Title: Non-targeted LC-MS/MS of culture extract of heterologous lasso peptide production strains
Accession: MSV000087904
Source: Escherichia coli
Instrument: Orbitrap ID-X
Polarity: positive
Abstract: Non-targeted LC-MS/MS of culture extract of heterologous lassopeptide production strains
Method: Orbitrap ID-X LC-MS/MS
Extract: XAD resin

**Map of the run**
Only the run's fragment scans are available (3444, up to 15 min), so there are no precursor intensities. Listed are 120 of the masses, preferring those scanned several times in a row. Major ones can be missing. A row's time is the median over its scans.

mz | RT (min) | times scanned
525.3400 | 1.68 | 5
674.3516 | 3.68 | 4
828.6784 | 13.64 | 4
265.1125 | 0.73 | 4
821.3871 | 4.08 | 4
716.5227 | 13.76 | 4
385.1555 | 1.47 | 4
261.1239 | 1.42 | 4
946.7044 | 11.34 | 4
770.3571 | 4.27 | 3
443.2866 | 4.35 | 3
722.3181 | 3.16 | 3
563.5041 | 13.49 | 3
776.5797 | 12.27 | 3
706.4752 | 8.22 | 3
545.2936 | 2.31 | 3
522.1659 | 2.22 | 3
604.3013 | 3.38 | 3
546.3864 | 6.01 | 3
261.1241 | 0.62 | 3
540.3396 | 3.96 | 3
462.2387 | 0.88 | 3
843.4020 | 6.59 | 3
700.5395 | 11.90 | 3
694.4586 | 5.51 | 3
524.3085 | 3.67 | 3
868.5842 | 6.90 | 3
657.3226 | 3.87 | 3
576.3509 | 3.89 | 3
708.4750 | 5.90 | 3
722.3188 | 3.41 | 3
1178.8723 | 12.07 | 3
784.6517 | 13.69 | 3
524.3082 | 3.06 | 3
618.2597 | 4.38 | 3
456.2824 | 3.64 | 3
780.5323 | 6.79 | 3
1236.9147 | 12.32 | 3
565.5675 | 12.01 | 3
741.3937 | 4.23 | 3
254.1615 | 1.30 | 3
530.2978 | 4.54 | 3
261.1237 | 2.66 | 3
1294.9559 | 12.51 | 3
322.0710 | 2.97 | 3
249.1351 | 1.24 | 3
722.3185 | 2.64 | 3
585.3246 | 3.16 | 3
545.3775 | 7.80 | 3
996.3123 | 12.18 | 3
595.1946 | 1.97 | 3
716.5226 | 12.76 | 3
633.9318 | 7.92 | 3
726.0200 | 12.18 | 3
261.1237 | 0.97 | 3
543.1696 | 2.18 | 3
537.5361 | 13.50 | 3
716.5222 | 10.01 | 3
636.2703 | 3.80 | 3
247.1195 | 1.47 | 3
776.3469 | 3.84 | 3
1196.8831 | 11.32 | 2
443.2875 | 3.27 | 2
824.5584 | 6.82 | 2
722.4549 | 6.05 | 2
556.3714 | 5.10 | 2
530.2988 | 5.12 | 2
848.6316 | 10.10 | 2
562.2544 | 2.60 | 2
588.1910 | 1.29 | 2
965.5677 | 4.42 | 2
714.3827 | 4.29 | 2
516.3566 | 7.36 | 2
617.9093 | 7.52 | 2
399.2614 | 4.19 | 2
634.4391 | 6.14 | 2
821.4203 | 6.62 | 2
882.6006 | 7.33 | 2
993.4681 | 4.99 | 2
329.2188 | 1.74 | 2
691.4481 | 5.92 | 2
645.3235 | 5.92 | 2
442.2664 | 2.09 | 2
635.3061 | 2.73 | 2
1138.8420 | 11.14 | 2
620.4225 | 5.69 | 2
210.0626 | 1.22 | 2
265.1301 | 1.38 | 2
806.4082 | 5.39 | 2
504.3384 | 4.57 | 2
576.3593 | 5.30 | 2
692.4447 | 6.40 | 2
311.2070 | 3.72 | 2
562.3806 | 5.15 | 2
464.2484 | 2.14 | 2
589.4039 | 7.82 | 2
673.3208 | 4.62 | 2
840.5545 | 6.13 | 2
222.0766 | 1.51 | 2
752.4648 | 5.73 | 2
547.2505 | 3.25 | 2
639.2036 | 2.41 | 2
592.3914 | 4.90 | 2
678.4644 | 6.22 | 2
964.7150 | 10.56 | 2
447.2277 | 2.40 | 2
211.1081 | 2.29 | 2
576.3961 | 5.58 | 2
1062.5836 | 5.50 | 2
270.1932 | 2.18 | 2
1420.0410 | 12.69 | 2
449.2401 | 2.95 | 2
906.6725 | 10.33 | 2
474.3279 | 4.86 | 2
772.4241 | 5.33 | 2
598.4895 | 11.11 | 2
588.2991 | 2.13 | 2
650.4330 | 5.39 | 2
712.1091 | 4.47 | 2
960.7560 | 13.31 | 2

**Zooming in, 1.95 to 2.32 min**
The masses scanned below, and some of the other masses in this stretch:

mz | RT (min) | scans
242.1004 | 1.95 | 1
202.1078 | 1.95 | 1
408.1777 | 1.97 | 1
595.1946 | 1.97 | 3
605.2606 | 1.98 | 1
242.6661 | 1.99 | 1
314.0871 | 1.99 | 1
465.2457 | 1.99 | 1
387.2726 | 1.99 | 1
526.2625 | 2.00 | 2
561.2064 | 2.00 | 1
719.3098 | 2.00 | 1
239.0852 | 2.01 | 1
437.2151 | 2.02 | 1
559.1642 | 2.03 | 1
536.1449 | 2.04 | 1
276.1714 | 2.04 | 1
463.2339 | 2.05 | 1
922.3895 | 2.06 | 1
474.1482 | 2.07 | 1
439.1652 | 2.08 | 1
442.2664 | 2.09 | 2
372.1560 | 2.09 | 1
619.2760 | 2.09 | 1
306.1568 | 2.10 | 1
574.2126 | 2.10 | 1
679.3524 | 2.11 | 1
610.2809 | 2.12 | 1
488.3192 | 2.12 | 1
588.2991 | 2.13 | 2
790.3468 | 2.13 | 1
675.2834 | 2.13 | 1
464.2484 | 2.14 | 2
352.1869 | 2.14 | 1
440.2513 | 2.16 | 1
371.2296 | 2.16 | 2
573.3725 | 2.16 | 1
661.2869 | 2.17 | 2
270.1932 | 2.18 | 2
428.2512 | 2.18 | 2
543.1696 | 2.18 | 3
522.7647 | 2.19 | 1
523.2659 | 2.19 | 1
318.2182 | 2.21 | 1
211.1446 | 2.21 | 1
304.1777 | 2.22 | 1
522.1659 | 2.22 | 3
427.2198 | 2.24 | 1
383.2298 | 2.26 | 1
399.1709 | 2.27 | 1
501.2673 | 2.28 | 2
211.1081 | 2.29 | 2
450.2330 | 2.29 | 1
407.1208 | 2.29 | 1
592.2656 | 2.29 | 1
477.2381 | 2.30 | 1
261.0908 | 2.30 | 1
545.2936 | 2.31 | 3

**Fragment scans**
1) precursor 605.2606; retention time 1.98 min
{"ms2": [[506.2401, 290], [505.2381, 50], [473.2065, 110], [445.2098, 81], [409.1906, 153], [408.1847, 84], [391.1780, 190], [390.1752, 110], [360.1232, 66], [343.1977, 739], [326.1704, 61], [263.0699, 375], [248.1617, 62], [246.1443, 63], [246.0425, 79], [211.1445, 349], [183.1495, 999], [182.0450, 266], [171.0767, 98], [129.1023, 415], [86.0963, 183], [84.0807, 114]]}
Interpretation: By mass alone: 171.0767 C7H11N2O3+, 129.1023 C6H13N2O+, 86.0963 C5H12N+, 84.0807 C5H10N+. No formula scored well. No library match.

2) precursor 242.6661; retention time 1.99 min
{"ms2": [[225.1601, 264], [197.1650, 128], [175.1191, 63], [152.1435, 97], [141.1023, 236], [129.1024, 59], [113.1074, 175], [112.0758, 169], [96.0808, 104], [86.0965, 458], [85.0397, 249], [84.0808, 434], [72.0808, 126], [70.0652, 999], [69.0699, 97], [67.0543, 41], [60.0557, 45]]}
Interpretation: No formula scored well. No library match.

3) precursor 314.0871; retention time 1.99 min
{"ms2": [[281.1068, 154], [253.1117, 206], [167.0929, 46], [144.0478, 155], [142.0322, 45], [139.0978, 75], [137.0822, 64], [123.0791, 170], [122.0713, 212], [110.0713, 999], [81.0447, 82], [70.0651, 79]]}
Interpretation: By mass alone: 139.0978 C6H11N4+, 137.0822 C6H9N4+, 122.0713 C6H8N3+, 110.0713 C5H8N3+, 81.0447 C4H5N2+, 70.0651 C4H8N+. No formula scored well. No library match.

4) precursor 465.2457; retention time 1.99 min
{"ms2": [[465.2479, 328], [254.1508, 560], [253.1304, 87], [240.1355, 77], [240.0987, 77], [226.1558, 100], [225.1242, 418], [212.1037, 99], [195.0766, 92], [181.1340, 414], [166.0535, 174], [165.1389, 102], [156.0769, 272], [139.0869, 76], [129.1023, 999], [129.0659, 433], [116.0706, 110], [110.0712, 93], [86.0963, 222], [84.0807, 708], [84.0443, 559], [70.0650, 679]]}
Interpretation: Tentative composition C21H33N6O6+. This scan alone may not settle the call.
Assigned peaks: 70.0650 C4H8N+; 84.0443 C4H6NO+; 84.0807 C5H10N+; 86.0963 C5H12N+; 110.0712 C5H8N3+; 116.0706 C5H10NO2+; 129.0659 C5H9N2O2+; 129.1023 C6H13N2O+; 139.0869 C7H11N2O+; 156.0769 C6H10N3O2+; 165.1389 C10H17N2+; 166.0535 C11H6N2+•; 181.1340 C10H17N2O+; 195.0766 C9H11N2O3+; 212.1037 C9H14N3O3+; 225.1242 C11H17N2O3+; 226.1558 C11H20N3O2+; 240.0987 C10H14N3O4+; 253.1304 C11H17N4O3+; 254.1508 C12H20N3O3+; 465.2479 precursor

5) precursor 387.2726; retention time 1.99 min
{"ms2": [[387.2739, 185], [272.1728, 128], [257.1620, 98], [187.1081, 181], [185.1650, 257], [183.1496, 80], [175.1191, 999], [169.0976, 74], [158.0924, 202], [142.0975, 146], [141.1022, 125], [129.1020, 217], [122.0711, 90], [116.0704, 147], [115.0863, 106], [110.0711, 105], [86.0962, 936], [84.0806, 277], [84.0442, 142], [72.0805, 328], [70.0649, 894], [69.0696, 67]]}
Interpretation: Tentatively isoleucylvalylarginine, CCC(C)C(N)C(=O)NC(C(=O)NC(CCCN=C(N)N)C(=O)O)C(C)C or a related isomer (C17H34N6O4, [M+H]+). Class: Polypeptides.
Assigned peaks: 69.0696 C5H9+; 70.0649 C4H8N+; 72.0805 C4H10N+; 84.0442 C4H6NO+; 84.0806 C5H10N+; 86.0962 C5H12N+; 110.0711 C5H8N3+; 115.0863 C5H11N2O+; 116.0704 C5H10NO2+; 122.0711 C6H8N3+; 129.1020 C6H13N2O+; 141.1022 C7H13N2O+; 142.0975 C6H12N3O+; 158.0924 C6H12N3O2+; 169.0976 C8H13N2O2+; 175.1191 C6H15N4O2+; 183.1496 C10H19N2O+; 185.1650 C10H21N2O+; 187.1081 C8H15N2O3+; 272.1728 C11H22N5O3+; 387.2739 precursor
Possible structures for C17H34N6O4 [M+H]+ (probability): isoleucylvalylarginine, CCC(C)C(N)C(=O)NC(C(=O)NC(CCCN=C(N)N)C(=O)O)C(C)C 0.19; leucylvalylarginine, CC(C)CC(N)C(=O)NC(C(=O)NC(CCCNC(=N)N)C(=O)O)C(C)C 0.08; valylleucylarginine, CC(C)CC(NC(=O)C(N)C(C)C)C(=O)NC(CCCN=C(N)N)C(=O)O 0.05; VIR, CCC(C)C(NC(=O)C(N)C(C)C)C(=O)NC(CCCN=C(N)N)C(=O)O 0.05; other 0.63

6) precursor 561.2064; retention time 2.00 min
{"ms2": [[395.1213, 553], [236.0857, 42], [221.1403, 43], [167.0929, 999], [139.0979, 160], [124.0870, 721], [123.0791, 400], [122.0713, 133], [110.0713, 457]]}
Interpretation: C24H33N8O4S2+; most likely C12H16N4O2S as [2M+H]+. No structure assigned. Class: Diazines. This ion alone may not settle the call.
Assigned peaks: 110.0713 C5H8N3+; 122.0713 C6H8N3+; 123.0791 C6H9N3+•; 124.0870 C6H10N3+; 139.0979 C6H11N4+; 167.0929 C7H11N4O+; 236.0857 C11H14N3OS+

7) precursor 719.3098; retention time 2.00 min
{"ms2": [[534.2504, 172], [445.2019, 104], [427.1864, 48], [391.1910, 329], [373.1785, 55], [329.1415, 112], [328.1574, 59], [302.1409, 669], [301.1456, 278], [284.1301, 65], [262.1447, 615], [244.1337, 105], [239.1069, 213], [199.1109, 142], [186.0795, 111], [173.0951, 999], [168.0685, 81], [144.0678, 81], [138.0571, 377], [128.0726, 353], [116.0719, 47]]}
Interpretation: C29H47N6O15+; most likely C29H46N6O15 as [M+H]+. No structure assigned. Class: Carboxylic acids and derivatives.
Assigned peaks: 173.0951 C10H11N3+•; 186.0795 C11H10N2O+•; 199.1109 C14H15O+; 239.1069 C16H15O2+; 244.1337 C15H18NO2+; 262.1447 C15H20NO3+; 302.1409 C18H16N5+; 329.1415 C8H21N6O8+; 534.2504 C19H40N3O14+
Possible structures (probability): CC(=O)NC1C(O)OC(CO)C(O)C1OC(C)C(=O)NC(C)C(=O)NC(CCC(=O)NC(CCCC(N)C(=O)O)C(=O)NC(C)C(=O)O)C(=O)O as [M+H-H2O]+ 0.06; CC(=O)NC1C2OCC(O2)C(O)C1OC(C)C(=O)NC(C)C(=O)NC(CCC(=O)NC(CCCC(N)C(=O)O)C(=O)NC(C)C(=O)O)C(=O)O as [M+H]+ (in silico) 0.06; CC(=O)NC1C2OCC(O2)C(O)C1OC(C)C(=O)NC(C)C(=O)NC(CCC(=O)O)C(=O)NC(CCCC(N)C(=O)O)C(=O)NC(C)C(=O)O as [M+H]+ 0.03; other 0.85

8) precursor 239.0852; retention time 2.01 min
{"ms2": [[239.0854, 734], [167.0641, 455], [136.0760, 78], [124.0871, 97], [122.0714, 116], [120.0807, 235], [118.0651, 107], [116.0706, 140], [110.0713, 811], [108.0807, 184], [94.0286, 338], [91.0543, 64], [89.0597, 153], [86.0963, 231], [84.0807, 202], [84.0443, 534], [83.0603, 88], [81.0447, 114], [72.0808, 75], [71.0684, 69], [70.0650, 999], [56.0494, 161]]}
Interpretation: By mass alone: 136.0760 C8H10NO+, 120.0807 C8H10N+, 118.0651 C8H8N+, 108.0807 C7H10N+, 91.0543 C7H7+, 86.0963 C5H12N+, 84.0807 C5H10N+, 84.0443 C4H6NO+, 83.0603 C4H7N2+, 81.0447 C4H5N2+, 72.0808 C4H10N+, 70.0650 C4H8N+, 56.0494 C3H6N+. No formula scored well. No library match.

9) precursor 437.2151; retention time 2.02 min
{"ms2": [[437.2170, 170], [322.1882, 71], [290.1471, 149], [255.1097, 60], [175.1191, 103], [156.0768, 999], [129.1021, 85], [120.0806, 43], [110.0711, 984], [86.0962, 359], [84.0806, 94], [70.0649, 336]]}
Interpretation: Tentative composition C19H29N6O6+.
Assigned peaks: 70.0649 C4H8N+; 84.0806 C5H10N+; 86.0962 C5H12N+; 110.0711 C5H8N3+; 120.0806 C8H10N+; 129.1021 C6H13N2O+; 156.0768 C6H10N3O2+; 175.1191 C6H15N4O2+; 255.1097 C10H15N4O4+; 322.1882 C15H24N5O3+; 437.2170 precursor

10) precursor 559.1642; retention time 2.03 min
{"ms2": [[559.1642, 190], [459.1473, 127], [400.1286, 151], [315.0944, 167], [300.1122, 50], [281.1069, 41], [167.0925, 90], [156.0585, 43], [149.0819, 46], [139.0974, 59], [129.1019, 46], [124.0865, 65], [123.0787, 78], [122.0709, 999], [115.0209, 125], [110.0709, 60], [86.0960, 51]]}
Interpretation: By mass alone: 139.0974 C6H11N4+, 124.0865 C6H10N3+, 122.0709 C6H8N3+, 110.0709 C5H8N3+, 86.0960 C5H12N+. No formula scored well. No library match.

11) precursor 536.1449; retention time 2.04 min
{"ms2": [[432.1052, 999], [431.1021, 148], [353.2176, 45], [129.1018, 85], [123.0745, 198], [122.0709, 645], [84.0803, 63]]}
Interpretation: By mass alone: 122.0709 C6H8N3+, 84.0803 C5H10N+. No formula scored well. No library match.

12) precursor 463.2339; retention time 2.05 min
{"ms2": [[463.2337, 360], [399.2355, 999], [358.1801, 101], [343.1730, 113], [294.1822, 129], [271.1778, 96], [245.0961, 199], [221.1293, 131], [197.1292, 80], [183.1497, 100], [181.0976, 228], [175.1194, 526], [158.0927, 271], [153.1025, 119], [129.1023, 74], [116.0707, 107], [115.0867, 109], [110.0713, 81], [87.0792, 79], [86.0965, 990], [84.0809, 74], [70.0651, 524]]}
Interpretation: Tentative composition C18H35N6O6S+.
Assigned peaks: 70.0651 C4H8N+; 84.0809 C5H10N+; 86.0965 C5H12N+; 110.0713 C5H8N3+; 115.0867 C5H11N2O+; 116.0707 C5H10NO2+; 129.1023 C6H13N2O+; 153.1025 C8H13N2O+; 158.0927 C6H12N3O2+; 175.1194 C6H15N4O2+; 181.0976 C9H13N2O2+; 183.1497 C10H19N2O+; 197.1292 C10H17N2O2+; 221.1293 C12H17N2O2+; 294.1822 C15H24N3O3+; 343.1730 C13H23N6O5+; 358.1801 C16H28N3O4S+; 399.2355 C17H31N6O5+ loss of CH4OS; 463.2337 precursor

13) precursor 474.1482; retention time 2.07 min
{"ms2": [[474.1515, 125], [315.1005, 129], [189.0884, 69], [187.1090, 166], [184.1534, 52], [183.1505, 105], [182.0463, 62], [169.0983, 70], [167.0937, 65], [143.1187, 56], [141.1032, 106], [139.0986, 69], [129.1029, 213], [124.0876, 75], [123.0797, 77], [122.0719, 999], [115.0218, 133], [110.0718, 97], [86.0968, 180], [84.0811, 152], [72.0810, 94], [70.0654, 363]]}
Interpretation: By mass alone: 143.1187 C7H15N2O+, 129.1029 C6H13N2O+, 86.0968 C5H12N+, 84.0811 C5H10N+, 72.0810 C4H10N+, 70.0654 C4H8N+. No formula scored well. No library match.

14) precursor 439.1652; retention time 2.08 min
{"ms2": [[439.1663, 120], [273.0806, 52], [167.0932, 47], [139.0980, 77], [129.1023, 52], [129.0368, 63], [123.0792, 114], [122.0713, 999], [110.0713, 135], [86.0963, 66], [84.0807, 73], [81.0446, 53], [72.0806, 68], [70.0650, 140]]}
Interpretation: Tentative composition C17H28N4NaO6S+. This ion alone may not settle the call.
Assigned peaks: 70.0650 C4H8N+; 72.0806 C4H10N+; 81.0446 C4H5N2+; 84.0807 C5H10N+; 86.0963 C5H12N+; 110.0713 C5H8N3+; 122.0713 C6H8N3+; 123.0792 C6H9N3+•; 129.0368 C6H9OS+; 129.1023 C6H13N2O+; 139.0980 C6H11N4+; 167.0932 C7H11N4O+; 273.0806 C7H14N4NaO6+; 439.1663 precursor

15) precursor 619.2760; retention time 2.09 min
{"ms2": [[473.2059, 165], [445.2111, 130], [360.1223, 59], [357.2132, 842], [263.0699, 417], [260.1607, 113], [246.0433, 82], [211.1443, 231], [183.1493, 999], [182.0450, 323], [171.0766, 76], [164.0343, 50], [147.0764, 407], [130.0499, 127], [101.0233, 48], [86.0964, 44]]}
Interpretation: Tentative composition C25H43N6O10S+.
Assigned peaks: 86.0964 C5H12N+; 101.0233 C4H5O3+; 130.0499 C5H8NO3+; 147.0764 C5H11N2O3+; 164.0343 C8H6NO3+; 171.0766 C7H11N2O3+; 182.0450 C8H8NO4+; 183.1493 C10H19N2O+; 211.1443 C11H19N2O2+; 260.1607 C11H22N3O4+; 360.1223 C14H22N3O6S+; 473.2059 C20H33N4O7S+

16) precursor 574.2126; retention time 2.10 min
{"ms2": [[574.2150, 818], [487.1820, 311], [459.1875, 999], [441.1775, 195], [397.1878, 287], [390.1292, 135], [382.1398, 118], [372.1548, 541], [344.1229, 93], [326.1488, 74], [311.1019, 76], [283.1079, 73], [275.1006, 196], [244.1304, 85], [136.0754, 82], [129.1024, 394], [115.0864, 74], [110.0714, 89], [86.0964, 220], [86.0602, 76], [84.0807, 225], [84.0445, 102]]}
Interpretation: C24H33N5NaO10+; most likely C24H33N5O10 as [M+Na]+. No structure assigned. This ion alone may not settle the call.
Assigned peaks: 84.0445 C4H6NO+; 84.0807 C5H10N+; 86.0602 C4H8NO+; 86.0964 C5H12N+; 110.0714 C5H8N3+; 115.0864 C5H11N2O+; 129.1024 C6H13N2O+; 136.0754 C8H10NO+; 275.1006 C12H16N2NaO4+; 311.1019 C17H15N2O4+; 390.1292 C18H20N3O7+; 397.1878 C21H25N4O4+; 459.1875 C22H27N4O7+; 574.2150 precursor

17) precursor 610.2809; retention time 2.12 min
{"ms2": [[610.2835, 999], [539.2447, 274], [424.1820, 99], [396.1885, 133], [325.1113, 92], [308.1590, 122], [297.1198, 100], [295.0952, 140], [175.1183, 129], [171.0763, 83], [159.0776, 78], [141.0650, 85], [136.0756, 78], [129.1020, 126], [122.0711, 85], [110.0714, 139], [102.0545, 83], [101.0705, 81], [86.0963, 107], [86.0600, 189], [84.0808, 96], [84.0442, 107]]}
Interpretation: C24H41N7NaO10+; most likely C24H41N7O10 as [M+Na]+. No structure assigned. This scan alone may not settle the call.
Assigned peaks: 84.0442 C4H6NO+; 84.0808 C5H10N+; 86.0600 C4H8NO+; 86.0963 C5H12N+; 101.0705 C4H9N2O+; 102.0545 C4H8NO2+; 110.0714 C5H8N3+; 122.0711 C6H8N3+; 129.1020 C6H13N2O+; 136.0756 C8H10NO+; 141.0650 C6H9N2O2+; 159.0776 C9H12NaO+; 171.0763 C7H11N2O3+; 175.1183 C6H15N4O2+; 610.2835 precursor

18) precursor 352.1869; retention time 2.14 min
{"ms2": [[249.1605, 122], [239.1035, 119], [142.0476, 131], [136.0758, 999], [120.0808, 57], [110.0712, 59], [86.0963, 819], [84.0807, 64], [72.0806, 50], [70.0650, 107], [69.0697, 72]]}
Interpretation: Tentatively Tyr-Leu-Gly, CC(C)CC(NC(=O)C(N)Cc1ccc(O)cc1)C(=O)NCC(=O)O or a related isomer (C17H25N3O5, [M+H]+).
Assigned peaks: 69.0697 C5H9+; 70.0650 C4H8N+; 72.0806 C4H10N+; 84.0807 C5H10N+; 86.0963 C5H12N+; 110.0712 C5H8N3+; 120.0808 C8H10N+; 136.0758 C8H10NO+; 239.1035 C11H15N2O4+; 249.1605 C14H21N2O2+
Possible structures for C17H25N3O5 [M+H]+ (probability): Tyr-Leu-Gly, CC(C)CC(NC(=O)C(N)Cc1ccc(O)cc1)C(=O)NCC(=O)O 0.40; Tyr-Ile-Gly, CCC(C)C(NC(=O)C(N)Cc1ccc(O)cc1)C(=O)NCC(=O)O 0.11; other 0.49

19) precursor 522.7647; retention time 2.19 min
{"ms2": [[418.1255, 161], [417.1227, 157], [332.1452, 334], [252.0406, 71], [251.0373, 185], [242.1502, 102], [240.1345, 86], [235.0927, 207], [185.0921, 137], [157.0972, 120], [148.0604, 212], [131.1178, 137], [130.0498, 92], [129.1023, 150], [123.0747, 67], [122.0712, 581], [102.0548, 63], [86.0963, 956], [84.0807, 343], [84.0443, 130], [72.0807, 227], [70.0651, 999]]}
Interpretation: By mass alone: 157.0972 C7H13N2O2+, 131.1178 C6H15N2O+, 130.0498 C5H8NO3+, 129.1023 C6H13N2O+, 122.0712 C6H8N3+, 102.0548 C4H8NO2+, 86.0963 C5H12N+, 84.0807 C5H10N+, 84.0443 C4H6NO+, 72.0807 C4H10N+, 70.0651 C4H8N+. No formula scored well. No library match.

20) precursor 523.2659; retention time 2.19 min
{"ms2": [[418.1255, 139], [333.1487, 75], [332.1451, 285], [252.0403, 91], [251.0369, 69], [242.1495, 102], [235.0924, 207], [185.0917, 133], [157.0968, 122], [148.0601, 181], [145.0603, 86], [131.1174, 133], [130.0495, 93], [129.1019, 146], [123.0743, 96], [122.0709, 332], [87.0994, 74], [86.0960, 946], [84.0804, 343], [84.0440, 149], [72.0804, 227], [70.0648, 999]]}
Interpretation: By mass alone: 145.0603 C5H9N2O3+, 130.0495 C5H8NO3+, 122.0709 C6H8N3+, 86.0960 C5H12N+, 84.0804 C5H10N+, 84.0440 C4H6NO+, 72.0804 C4H10N+, 70.0648 C4H8N+. No formula scored well. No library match.

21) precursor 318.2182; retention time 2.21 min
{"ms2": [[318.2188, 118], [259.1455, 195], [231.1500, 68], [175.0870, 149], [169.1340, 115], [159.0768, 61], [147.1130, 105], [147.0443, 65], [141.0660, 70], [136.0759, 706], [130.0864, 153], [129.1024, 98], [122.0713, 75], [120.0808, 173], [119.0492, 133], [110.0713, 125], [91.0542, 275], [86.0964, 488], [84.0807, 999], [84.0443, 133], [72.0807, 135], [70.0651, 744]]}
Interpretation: Ranked ion formulas (unconfirmed): C18H28N3O2+, score 0.56. Top candidate: [M+H]+ of C18H27N3O2. Under C18H28N3O2+: assigned product ions: 231.1500 C14H19N2O+, 175.0870 C10H11N2O+, 169.1340 C9H17N2O+, 147.1130 C6H15N2O2+, 147.0443 C9H7O2+, 141.0660 C6H9N2O2+, 136.0759 C8H10NO+, 130.0864 C6H12NO2+, 129.1024 C6H13N2O+, 122.0713 C6H8N3+, 120.0808 C8H10N+, 119.0492 C8H7O+, 110.0713 C5H8N3+, 91.0542 C7H7+, 86.0964 C5H12N+, 84.0807 C5H10N+, 84.0443 C4H6NO+, 72.0807 C4H10N+, 70.0651 C4H8N+. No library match.

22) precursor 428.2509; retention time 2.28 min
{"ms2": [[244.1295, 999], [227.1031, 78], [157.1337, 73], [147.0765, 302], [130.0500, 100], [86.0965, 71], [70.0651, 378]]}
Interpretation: C19H34N5O6+; most likely C19H33N5O6 as [M+H]+. No structure assigned. Class: Polypeptides.
Assigned peaks: 70.0651 C4H8N+; 86.0965 C5H12N+; 130.0500 C5H8NO3+; 147.0765 C5H11N2O3+; 157.1337 C8H17N2O+; 227.1031 C10H15N2O4+; 244.1295 C10H18N3O4+
Possible structures for C19H33N5O6 [M+H]+ (probability): CCC(C)C(NC(=O)C(C)N)C(=O)N1CCCC1C(=O)NC(CCC(N)=O)C(=O)O (in silico) 0.10; CC(C)CC(NC(=O)C(C)N)C(=O)N1CCCC1C(=O)NC(CCC(N)=O)C(=O)O (in silico) 0.07; other 0.83

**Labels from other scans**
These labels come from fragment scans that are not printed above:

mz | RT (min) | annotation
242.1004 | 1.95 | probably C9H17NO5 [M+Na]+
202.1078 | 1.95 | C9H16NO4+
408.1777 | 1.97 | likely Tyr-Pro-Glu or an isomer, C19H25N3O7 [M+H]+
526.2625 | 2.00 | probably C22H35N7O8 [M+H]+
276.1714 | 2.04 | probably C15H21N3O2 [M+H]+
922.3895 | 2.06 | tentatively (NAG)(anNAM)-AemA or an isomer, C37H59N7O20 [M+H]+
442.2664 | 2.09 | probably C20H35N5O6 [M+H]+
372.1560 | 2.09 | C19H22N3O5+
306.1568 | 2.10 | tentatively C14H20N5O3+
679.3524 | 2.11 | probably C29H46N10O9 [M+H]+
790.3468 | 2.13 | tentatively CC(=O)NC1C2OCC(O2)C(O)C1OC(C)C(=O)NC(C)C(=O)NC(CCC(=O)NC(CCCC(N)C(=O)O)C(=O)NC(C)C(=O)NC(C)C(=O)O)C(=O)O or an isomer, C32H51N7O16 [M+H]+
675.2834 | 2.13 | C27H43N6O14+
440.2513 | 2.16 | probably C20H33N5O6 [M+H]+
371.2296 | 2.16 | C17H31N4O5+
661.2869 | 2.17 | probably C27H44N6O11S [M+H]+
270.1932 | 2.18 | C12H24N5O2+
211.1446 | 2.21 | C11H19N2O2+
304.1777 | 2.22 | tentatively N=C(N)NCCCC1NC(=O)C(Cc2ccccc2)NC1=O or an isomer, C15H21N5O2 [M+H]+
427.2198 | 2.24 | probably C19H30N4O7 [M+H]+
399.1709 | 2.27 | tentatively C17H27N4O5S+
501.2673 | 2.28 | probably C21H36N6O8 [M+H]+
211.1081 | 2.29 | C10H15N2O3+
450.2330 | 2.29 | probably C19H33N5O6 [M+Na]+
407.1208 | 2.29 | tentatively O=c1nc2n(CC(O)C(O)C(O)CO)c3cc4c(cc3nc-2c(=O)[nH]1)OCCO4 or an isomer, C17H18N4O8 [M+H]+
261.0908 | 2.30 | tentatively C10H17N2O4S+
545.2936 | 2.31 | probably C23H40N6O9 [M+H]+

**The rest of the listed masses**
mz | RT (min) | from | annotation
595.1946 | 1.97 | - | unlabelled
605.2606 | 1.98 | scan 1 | unlabelled
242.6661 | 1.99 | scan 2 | unlabelled
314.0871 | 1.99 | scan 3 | unlabelled
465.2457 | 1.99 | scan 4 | tentatively C21H33N6O6+
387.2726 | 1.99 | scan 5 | tentatively isoleucylvalylarginine or an isomer, C17H34N6O4 [M+H]+
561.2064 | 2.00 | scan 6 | probably C12H16N4O2S [2M+H]+
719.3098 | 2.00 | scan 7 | probably C29H46N6O15 [M+H]+
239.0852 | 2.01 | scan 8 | unlabelled
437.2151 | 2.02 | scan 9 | tentatively C19H29N6O6+
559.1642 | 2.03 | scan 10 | unlabelled
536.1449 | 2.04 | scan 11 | unlabelled
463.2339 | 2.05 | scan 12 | tentatively C18H35N6O6S+
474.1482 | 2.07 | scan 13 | unlabelled
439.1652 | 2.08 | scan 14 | tentatively C17H28N4NaO6S+
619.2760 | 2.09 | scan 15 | tentatively C25H43N6O10S+
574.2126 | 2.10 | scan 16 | probably C24H33N5O10 [M+Na]+
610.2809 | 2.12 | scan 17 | probably C24H41N7O10 [M+Na]+
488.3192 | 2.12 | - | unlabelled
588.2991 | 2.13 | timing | probably [M+H]+ of the molecule that gives 610.2809 (C24H41N7O10)
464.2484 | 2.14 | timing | probably [M+Na]+ of the molecule that gives 442.2664 (C20H35N5O6)
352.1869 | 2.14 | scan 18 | tentatively Tyr-Leu-Gly or an isomer, C17H25N3O5 [M+H]+
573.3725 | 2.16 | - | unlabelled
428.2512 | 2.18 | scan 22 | probably C19H33N5O6 [M+H]+
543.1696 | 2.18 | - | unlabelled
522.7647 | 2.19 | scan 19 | unlabelled
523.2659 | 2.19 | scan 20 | unlabelled
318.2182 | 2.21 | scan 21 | unlabelled
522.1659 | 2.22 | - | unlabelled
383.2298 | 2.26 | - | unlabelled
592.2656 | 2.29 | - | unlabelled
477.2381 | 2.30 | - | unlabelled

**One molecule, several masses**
- At 2.09 min, 2 masses probably come from one molecule, C20H35N5O6: 442.2664 [M+H]+ and 464.2484 [M+Na]+.
- At 2.12 min, 2 masses probably come from one molecule, C24H41N7O10: 610.2809 [M+Na]+ and 588.2991 [M+H]+.